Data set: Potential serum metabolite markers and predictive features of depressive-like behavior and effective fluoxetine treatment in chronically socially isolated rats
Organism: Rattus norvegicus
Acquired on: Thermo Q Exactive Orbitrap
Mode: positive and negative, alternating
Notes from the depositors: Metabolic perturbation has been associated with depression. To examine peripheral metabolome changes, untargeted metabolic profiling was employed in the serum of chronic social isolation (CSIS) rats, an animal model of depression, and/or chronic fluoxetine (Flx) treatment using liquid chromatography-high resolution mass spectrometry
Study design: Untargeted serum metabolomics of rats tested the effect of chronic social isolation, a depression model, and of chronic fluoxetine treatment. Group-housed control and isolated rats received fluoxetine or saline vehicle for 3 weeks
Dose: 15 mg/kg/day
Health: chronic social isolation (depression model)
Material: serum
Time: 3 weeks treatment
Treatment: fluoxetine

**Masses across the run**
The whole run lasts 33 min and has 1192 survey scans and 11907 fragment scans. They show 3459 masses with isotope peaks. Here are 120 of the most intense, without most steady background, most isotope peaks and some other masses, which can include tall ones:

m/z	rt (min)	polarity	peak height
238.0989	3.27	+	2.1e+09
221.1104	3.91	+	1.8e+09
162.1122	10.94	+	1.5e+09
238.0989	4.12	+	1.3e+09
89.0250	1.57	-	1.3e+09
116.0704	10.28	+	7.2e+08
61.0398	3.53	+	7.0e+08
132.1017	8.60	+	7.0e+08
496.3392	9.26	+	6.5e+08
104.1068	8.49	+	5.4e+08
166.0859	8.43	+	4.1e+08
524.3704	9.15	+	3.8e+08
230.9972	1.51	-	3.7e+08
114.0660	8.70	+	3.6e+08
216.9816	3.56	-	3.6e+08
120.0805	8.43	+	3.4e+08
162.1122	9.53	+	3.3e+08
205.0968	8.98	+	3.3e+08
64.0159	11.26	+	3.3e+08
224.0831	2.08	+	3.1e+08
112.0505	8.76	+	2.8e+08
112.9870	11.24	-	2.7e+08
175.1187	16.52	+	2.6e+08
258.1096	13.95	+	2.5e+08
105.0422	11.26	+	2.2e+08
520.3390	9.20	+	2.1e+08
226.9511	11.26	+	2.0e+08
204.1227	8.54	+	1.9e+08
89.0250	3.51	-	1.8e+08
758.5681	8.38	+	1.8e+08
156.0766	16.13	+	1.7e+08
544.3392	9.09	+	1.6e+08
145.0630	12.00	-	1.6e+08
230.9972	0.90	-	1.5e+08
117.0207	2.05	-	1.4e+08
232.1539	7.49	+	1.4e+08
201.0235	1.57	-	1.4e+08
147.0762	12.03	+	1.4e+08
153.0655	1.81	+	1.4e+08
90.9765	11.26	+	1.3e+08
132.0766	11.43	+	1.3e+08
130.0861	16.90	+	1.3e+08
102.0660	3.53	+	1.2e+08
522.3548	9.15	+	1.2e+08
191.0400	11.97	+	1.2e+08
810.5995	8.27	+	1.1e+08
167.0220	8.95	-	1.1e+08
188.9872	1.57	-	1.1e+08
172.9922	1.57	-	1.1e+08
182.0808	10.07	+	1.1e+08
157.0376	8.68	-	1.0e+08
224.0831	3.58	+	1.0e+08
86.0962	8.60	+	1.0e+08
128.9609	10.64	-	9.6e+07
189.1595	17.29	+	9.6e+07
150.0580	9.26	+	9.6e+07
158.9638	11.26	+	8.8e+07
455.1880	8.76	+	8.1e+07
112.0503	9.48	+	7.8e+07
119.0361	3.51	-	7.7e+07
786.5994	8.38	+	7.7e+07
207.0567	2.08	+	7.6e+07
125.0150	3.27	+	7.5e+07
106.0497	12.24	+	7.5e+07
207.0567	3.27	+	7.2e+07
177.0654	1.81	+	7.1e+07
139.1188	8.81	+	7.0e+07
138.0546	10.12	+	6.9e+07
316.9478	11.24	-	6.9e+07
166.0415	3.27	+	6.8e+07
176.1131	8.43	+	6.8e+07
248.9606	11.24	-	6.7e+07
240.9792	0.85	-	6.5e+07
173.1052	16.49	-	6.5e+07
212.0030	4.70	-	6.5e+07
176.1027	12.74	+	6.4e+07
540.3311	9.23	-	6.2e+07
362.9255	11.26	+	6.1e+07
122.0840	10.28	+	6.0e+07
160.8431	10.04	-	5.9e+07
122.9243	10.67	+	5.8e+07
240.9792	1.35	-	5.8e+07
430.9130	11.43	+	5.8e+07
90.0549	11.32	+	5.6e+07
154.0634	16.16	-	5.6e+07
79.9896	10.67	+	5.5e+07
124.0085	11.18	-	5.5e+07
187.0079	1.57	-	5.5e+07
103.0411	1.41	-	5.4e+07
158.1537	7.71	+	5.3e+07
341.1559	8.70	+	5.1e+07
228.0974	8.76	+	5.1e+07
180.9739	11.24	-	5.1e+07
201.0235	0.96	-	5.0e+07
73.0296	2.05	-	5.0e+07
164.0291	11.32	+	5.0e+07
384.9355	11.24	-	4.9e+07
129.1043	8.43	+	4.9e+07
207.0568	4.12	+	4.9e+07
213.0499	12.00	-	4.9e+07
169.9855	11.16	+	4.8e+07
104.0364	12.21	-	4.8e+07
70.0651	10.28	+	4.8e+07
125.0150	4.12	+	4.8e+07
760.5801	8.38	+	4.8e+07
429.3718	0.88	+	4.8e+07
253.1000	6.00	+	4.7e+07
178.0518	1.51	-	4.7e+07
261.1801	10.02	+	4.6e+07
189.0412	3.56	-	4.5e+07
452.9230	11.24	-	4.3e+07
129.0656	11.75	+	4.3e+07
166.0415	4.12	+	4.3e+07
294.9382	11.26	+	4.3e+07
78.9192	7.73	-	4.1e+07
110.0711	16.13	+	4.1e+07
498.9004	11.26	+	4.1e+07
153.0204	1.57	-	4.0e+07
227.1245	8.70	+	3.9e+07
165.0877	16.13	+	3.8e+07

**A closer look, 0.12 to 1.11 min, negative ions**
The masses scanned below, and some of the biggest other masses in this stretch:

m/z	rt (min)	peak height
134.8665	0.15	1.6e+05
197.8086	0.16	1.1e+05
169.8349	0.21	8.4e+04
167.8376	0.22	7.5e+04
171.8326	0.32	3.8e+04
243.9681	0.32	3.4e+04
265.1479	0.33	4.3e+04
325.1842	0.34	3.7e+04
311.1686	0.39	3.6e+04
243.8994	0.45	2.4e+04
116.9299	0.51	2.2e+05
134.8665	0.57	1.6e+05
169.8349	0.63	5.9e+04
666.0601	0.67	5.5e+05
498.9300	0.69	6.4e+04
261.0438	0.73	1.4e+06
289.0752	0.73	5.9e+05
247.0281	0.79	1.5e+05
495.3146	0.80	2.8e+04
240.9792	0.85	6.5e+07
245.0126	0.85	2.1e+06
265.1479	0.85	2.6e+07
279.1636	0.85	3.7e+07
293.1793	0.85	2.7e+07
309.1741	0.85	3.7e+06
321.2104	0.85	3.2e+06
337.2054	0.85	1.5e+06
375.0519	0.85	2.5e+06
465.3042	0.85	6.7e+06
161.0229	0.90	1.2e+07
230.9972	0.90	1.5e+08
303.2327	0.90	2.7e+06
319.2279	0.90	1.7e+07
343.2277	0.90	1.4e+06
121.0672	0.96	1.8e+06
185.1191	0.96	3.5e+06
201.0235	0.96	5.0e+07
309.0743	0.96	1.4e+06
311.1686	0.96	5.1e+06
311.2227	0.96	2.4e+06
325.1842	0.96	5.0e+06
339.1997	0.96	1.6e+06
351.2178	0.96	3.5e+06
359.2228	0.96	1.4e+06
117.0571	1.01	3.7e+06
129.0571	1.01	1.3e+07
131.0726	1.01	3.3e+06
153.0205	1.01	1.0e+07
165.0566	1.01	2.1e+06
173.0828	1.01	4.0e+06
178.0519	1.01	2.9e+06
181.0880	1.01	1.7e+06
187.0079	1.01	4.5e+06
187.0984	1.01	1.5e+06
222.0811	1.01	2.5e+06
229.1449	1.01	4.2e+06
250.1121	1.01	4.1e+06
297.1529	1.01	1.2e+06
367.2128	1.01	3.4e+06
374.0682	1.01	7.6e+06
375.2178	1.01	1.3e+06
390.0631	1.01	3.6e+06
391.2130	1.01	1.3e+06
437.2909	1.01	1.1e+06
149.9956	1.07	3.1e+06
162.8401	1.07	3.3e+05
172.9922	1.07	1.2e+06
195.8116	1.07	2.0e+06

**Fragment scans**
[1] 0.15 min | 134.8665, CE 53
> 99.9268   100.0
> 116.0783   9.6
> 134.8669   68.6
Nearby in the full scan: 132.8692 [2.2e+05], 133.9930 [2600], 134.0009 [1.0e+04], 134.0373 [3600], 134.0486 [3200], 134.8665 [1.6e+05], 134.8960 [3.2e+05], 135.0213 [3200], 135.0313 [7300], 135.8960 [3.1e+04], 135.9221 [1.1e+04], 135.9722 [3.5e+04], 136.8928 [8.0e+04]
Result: Reads as inorganic or metal-containing ion. This scan alone may not settle the call. The spectrum may be mixed.

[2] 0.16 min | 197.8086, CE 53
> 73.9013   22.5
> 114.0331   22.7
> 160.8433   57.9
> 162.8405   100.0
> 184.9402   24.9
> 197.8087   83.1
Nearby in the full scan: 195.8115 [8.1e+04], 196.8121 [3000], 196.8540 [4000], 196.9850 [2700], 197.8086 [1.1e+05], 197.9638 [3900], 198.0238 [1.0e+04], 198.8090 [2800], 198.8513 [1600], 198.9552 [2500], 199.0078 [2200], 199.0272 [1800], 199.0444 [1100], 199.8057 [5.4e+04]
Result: Reads as inorganic or metal-containing ion.

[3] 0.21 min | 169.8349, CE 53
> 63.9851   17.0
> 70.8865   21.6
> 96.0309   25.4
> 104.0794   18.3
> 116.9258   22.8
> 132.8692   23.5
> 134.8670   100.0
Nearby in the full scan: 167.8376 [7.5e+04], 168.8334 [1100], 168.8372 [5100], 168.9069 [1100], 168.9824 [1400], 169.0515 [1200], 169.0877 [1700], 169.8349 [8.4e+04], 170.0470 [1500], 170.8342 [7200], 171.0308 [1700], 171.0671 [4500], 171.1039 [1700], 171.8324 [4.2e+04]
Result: Reads as inorganic or metal-containing ion.

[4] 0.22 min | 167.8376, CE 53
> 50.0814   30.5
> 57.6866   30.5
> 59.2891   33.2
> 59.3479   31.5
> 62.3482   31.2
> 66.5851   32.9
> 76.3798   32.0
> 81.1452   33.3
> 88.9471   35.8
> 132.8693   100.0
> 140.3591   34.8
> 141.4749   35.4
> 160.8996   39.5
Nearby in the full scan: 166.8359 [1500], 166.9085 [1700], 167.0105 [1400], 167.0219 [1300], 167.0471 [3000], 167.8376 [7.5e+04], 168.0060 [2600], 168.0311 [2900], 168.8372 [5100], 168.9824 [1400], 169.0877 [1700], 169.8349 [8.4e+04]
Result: Reads as inorganic or metal-containing ion. This scan alone may not settle the call.

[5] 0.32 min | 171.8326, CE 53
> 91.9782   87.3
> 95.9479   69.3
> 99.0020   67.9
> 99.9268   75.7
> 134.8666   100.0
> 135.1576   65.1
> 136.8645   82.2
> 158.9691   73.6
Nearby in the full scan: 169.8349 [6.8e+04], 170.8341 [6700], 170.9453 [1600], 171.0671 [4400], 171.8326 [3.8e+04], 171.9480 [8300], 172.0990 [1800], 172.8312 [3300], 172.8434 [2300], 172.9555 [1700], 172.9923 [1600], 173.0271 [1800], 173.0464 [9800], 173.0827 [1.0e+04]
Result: Reads as inorganic or metal-containing ion.

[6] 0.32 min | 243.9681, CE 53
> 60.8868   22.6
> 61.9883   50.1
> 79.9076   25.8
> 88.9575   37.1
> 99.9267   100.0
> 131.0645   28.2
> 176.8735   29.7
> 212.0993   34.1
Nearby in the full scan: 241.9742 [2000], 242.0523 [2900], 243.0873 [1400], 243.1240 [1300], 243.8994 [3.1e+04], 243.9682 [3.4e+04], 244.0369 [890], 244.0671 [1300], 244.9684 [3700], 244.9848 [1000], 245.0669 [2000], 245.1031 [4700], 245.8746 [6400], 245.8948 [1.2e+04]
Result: Reads as inorganic or metal-containing ion.

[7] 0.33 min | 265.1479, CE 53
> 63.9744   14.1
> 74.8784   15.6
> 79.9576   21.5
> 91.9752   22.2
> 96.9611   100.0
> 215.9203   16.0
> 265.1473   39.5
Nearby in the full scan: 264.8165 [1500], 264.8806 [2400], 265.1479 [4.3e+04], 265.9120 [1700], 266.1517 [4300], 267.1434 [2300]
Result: Best ion formula, uncertain: C12H25O4S-. Class: Organic sulfuric acids and derivatives.
Annotated peaks: 265.1473 C12H25O4S- (precursor); 96.9611 HO4S-

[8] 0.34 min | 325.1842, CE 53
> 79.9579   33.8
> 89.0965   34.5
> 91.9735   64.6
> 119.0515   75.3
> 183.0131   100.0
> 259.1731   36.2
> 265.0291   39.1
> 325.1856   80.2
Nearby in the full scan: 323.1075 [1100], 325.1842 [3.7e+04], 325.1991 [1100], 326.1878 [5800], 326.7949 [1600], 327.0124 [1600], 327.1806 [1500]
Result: Likely formula C18H30O3S ([M-H]-, ion C18H29O3S-). This scan alone may not settle the call.
Annotated peaks: 325.1856 C18H29O3S- (precursor); 183.0131 C8H7O3S-; 119.0515 C8H7O-; 89.0965 C5H13O-
Ranked candidates for C18H30O3S [M-H]-: 22% 4-dodecan-3-ylbenzenesulfonic acid, CCCCCCCCCC(CC)c1ccc(S(=O)(=O)O)cc1; 12% 4-dodecan-5-ylbenzenesulfonic acid, CCCCCCCC(CCCC)c1ccc(S(=O)(=O)O)cc1; 10% Dodecylbenzenesulfonic acid, CCCCCCCCCCCCc1ccc(S(=O)(=O)O)cc1; 4% 4-dodecan-4-ylbenzenesulfonic acid, CCCCCCCCC(CCC)c1ccc(S(=O)(=O)O)cc1; 4% 4-dodecan-6-ylbenzenesulfonic acid, CCCCCCC(CCCCC)c1ccc(S(=O)(=O)O)cc1; 48% not listed

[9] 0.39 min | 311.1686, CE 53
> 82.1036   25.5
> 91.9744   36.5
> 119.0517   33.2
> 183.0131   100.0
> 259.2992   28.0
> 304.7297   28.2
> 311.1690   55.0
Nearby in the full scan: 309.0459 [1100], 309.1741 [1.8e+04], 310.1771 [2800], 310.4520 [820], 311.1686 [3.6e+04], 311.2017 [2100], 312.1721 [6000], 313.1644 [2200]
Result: Likely formula C17H28O3S ([M-H]-, ion C17H27O3S-).

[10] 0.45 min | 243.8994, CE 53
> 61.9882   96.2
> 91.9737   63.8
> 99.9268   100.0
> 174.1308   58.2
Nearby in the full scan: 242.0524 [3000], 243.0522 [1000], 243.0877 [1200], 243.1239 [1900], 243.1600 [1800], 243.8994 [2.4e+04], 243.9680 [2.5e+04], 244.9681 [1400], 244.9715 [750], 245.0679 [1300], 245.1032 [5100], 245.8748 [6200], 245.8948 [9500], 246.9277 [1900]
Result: Reads as inorganic or metal-containing ion. The spectrum may be mixed.

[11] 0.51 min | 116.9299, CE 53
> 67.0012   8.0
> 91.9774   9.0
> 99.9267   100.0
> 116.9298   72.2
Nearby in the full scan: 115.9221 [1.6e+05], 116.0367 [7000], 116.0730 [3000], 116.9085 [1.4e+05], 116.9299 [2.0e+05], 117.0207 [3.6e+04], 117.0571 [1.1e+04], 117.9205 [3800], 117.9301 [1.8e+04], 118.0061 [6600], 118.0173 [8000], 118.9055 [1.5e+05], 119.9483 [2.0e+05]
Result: Reads as inorganic or metal-containing ion. This scan alone may not settle the call. The spectrum may be mixed.

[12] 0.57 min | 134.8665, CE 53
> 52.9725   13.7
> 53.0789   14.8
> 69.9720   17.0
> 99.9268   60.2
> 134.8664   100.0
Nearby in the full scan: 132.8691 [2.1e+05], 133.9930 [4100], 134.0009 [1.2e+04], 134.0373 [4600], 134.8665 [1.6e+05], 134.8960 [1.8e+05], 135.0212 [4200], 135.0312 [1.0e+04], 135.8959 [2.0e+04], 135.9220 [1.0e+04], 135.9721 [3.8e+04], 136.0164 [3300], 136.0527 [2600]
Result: Reads as inorganic or metal-containing ion. The spectrum may be mixed.

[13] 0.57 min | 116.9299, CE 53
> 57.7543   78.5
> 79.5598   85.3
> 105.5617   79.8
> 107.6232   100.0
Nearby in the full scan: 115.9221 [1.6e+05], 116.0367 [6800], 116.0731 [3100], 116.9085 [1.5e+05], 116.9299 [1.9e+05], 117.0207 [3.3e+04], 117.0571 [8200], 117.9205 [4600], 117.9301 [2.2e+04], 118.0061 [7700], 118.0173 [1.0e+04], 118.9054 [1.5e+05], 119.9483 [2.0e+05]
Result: Reads as inorganic or metal-containing ion. This scan alone may not settle the call. The spectrum may be mixed.

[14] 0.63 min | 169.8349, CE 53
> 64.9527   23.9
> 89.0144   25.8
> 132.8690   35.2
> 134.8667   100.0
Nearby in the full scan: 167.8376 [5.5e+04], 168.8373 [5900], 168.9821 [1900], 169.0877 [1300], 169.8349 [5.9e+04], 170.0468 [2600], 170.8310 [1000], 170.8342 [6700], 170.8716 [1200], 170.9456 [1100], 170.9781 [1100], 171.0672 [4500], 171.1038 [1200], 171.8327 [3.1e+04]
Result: Reads as inorganic or metal-containing ion.

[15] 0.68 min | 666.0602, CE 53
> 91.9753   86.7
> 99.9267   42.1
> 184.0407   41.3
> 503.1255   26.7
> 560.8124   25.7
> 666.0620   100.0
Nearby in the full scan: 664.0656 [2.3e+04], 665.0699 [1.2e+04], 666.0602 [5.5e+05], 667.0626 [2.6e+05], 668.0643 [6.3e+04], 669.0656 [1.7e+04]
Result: Reads as inorganic or metal-containing ion.

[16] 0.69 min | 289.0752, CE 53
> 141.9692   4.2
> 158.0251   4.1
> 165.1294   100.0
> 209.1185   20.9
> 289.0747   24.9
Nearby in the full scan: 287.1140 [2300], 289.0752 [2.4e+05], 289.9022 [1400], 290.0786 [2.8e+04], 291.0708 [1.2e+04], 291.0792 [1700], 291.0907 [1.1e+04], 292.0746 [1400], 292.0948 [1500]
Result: Best ion formula, uncertain: C12H17O6S-. This scan alone may not settle the call.
Annotated peaks: 289.0747 C12H17O6S- (precursor); 209.1185 C12H17O3-; 165.1294 C11H17O-

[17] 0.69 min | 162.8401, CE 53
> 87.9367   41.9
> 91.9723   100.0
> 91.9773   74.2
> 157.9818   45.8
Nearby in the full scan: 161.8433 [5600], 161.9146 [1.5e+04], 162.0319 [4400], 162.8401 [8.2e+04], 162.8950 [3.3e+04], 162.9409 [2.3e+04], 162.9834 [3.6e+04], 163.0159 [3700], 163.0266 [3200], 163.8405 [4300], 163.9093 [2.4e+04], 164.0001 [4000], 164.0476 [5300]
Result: Reads as inorganic or metal-containing ion. The spectrum may be mixed.

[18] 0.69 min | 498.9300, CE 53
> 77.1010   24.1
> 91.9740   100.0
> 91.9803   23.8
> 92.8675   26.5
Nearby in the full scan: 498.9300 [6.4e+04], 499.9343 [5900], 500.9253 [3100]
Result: Reads as inorganic or metal-containing ion.

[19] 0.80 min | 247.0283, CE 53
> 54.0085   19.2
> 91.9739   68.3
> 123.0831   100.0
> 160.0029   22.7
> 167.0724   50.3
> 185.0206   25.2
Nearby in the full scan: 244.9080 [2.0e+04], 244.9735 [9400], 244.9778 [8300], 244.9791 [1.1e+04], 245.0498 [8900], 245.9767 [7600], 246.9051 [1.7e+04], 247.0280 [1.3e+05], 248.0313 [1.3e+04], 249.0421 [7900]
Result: Best ion formula, uncertain: C9H11O6S-. Another ion of the same compound would help confirm this. Some main peaks are unassigned, so the spectrum may be mixed.

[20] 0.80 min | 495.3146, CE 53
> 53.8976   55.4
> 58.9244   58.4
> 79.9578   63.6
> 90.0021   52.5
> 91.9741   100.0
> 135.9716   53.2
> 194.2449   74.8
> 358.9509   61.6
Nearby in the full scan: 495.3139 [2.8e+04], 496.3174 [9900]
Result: The ion is C28H47O5S-. This scan alone may not settle the call. Some main peaks are unassigned, so the spectrum may be mixed.

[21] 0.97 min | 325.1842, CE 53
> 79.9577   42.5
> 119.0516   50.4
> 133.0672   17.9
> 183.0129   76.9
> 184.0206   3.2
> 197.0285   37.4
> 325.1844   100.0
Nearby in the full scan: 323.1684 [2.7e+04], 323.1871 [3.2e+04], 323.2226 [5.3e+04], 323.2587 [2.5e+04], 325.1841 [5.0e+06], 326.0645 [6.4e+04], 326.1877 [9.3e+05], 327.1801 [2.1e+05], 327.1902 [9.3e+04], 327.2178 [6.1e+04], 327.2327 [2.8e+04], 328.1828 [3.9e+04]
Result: Likely formula C18H30O3S ([M-H]-, ion C18H29O3S-).
Annotated peaks: 325.1844 C18H29O3S- (precursor); 197.0285 C9H9O3S-; 183.0129 C8H7O3S-; 133.0672 C9H9O-; 119.0516 C8H7O-
Ranked candidates for C18H30O3S [M-H]-: 14% 4-dodecan-3-ylbenzenesulfonic acid, CCCCCCCCCC(CC)c1ccc(S(=O)(=O)O)cc1; 5% 2-dodecan-3-ylbenzenesulfonic acid, CCCCCCCCCC(CC)c1ccccc1S(=O)(=O)O; 5% 4-dodecan-2-ylbenzenesulfonic acid, CCCCCCCCCCC(C)c1ccc(S(=O)(=O)O)cc1; 76% not listed

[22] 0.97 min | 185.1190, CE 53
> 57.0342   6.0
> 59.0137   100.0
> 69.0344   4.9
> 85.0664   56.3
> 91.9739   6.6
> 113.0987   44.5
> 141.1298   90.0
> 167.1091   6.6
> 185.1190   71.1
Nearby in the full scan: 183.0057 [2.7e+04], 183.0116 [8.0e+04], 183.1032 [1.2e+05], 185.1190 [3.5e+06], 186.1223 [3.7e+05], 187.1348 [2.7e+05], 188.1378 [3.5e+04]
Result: The ion is C10H17O3-.
Annotated peaks: 185.1190 C10H17O3- (precursor); 167.1091 C10H15O2-; 141.1298 C9H17O-; 85.0664 C5H9O-; 69.0344 C4H5O-; 59.0137 C2H3O2-; 57.0342 C3H5O-

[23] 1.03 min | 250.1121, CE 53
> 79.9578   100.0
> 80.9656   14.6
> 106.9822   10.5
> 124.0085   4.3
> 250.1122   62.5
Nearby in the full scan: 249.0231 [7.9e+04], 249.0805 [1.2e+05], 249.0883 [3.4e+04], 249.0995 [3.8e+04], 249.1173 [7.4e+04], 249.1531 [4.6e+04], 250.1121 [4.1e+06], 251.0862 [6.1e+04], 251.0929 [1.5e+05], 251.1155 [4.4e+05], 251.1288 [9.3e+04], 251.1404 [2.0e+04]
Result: Probably not a sample metabolite as such: calcium adduct ion, CaC12H20NO2-.

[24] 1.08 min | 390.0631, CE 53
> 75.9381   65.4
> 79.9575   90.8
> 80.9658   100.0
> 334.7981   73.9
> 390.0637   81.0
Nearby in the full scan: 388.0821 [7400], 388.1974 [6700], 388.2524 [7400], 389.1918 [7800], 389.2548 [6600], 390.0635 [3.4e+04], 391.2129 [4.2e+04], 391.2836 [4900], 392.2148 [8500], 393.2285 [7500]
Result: Reads as inorganic or metal-containing ion.

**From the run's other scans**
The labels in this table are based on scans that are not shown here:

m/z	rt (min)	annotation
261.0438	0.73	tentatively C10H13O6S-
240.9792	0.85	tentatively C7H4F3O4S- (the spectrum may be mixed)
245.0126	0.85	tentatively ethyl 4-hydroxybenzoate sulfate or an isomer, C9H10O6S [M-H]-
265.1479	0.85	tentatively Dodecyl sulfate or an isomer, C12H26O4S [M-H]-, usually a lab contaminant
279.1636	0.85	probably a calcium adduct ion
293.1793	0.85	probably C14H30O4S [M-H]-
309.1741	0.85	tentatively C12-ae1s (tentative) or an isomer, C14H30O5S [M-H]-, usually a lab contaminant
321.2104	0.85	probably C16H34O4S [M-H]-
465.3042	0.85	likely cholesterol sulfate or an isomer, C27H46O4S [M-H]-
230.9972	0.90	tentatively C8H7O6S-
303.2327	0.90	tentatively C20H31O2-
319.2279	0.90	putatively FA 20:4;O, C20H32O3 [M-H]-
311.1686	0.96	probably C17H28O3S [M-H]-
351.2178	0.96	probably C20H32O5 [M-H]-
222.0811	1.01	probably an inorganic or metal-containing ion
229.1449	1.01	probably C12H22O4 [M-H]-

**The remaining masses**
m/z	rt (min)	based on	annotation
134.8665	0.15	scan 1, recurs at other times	probably an inorganic or metal-containing ion (perhaps background, or a peak's tail)
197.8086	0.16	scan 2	probably an inorganic or metal-containing ion
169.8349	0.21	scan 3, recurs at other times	probably an inorganic or metal-containing ion (perhaps background, or a peak's tail)
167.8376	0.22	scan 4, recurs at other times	probably an inorganic or metal-containing ion (perhaps background, or a peak's tail)
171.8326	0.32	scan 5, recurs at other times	probably an inorganic or metal-containing ion (perhaps background, or a peak's tail)
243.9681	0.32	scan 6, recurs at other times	probably an inorganic or metal-containing ion (perhaps background, or a peak's tail)
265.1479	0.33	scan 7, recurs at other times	tentatively C12H25O4S- (perhaps background, or a peak's tail)
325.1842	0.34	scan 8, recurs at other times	probably C18H30O3S [M-H]- (perhaps background, or a peak's tail)
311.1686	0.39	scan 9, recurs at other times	probably C17H28O3S [M-H]- (perhaps background, or a peak's tail)
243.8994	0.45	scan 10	probably an inorganic or metal-containing ion
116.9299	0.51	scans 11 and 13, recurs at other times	probably an inorganic or metal-containing ion (perhaps background, or a peak's tail)
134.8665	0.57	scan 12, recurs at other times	probably an inorganic or metal-containing ion (perhaps background, or a peak's tail)
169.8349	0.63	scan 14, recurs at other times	probably an inorganic or metal-containing ion (perhaps background, or a peak's tail)
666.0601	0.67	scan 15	probably an inorganic or metal-containing ion
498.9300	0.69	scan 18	probably an inorganic or metal-containing ion
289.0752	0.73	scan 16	tentatively C12H17O6S-
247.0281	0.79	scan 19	tentatively C9H11O6S- (the spectrum may be mixed)
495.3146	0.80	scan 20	probably C28H47O5S- (the spectrum may be mixed)
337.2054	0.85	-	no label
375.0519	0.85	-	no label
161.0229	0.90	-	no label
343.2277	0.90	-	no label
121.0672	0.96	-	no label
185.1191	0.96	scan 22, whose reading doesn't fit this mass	no label
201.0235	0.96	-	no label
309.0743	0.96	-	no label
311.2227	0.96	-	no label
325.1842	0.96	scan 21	probably C18H30O3S [M-H]-
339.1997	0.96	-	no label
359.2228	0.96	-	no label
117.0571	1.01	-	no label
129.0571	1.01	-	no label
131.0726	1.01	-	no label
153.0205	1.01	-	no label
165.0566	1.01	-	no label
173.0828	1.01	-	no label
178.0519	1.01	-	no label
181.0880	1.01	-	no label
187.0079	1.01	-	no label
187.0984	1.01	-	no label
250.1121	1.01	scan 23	probably a calcium adduct ion
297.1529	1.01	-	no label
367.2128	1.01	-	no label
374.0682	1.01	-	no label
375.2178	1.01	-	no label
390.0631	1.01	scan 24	probably an inorganic or metal-containing ion
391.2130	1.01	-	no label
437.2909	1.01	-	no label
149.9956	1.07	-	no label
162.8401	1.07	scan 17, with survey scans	probably an isotope peak of 160.8430
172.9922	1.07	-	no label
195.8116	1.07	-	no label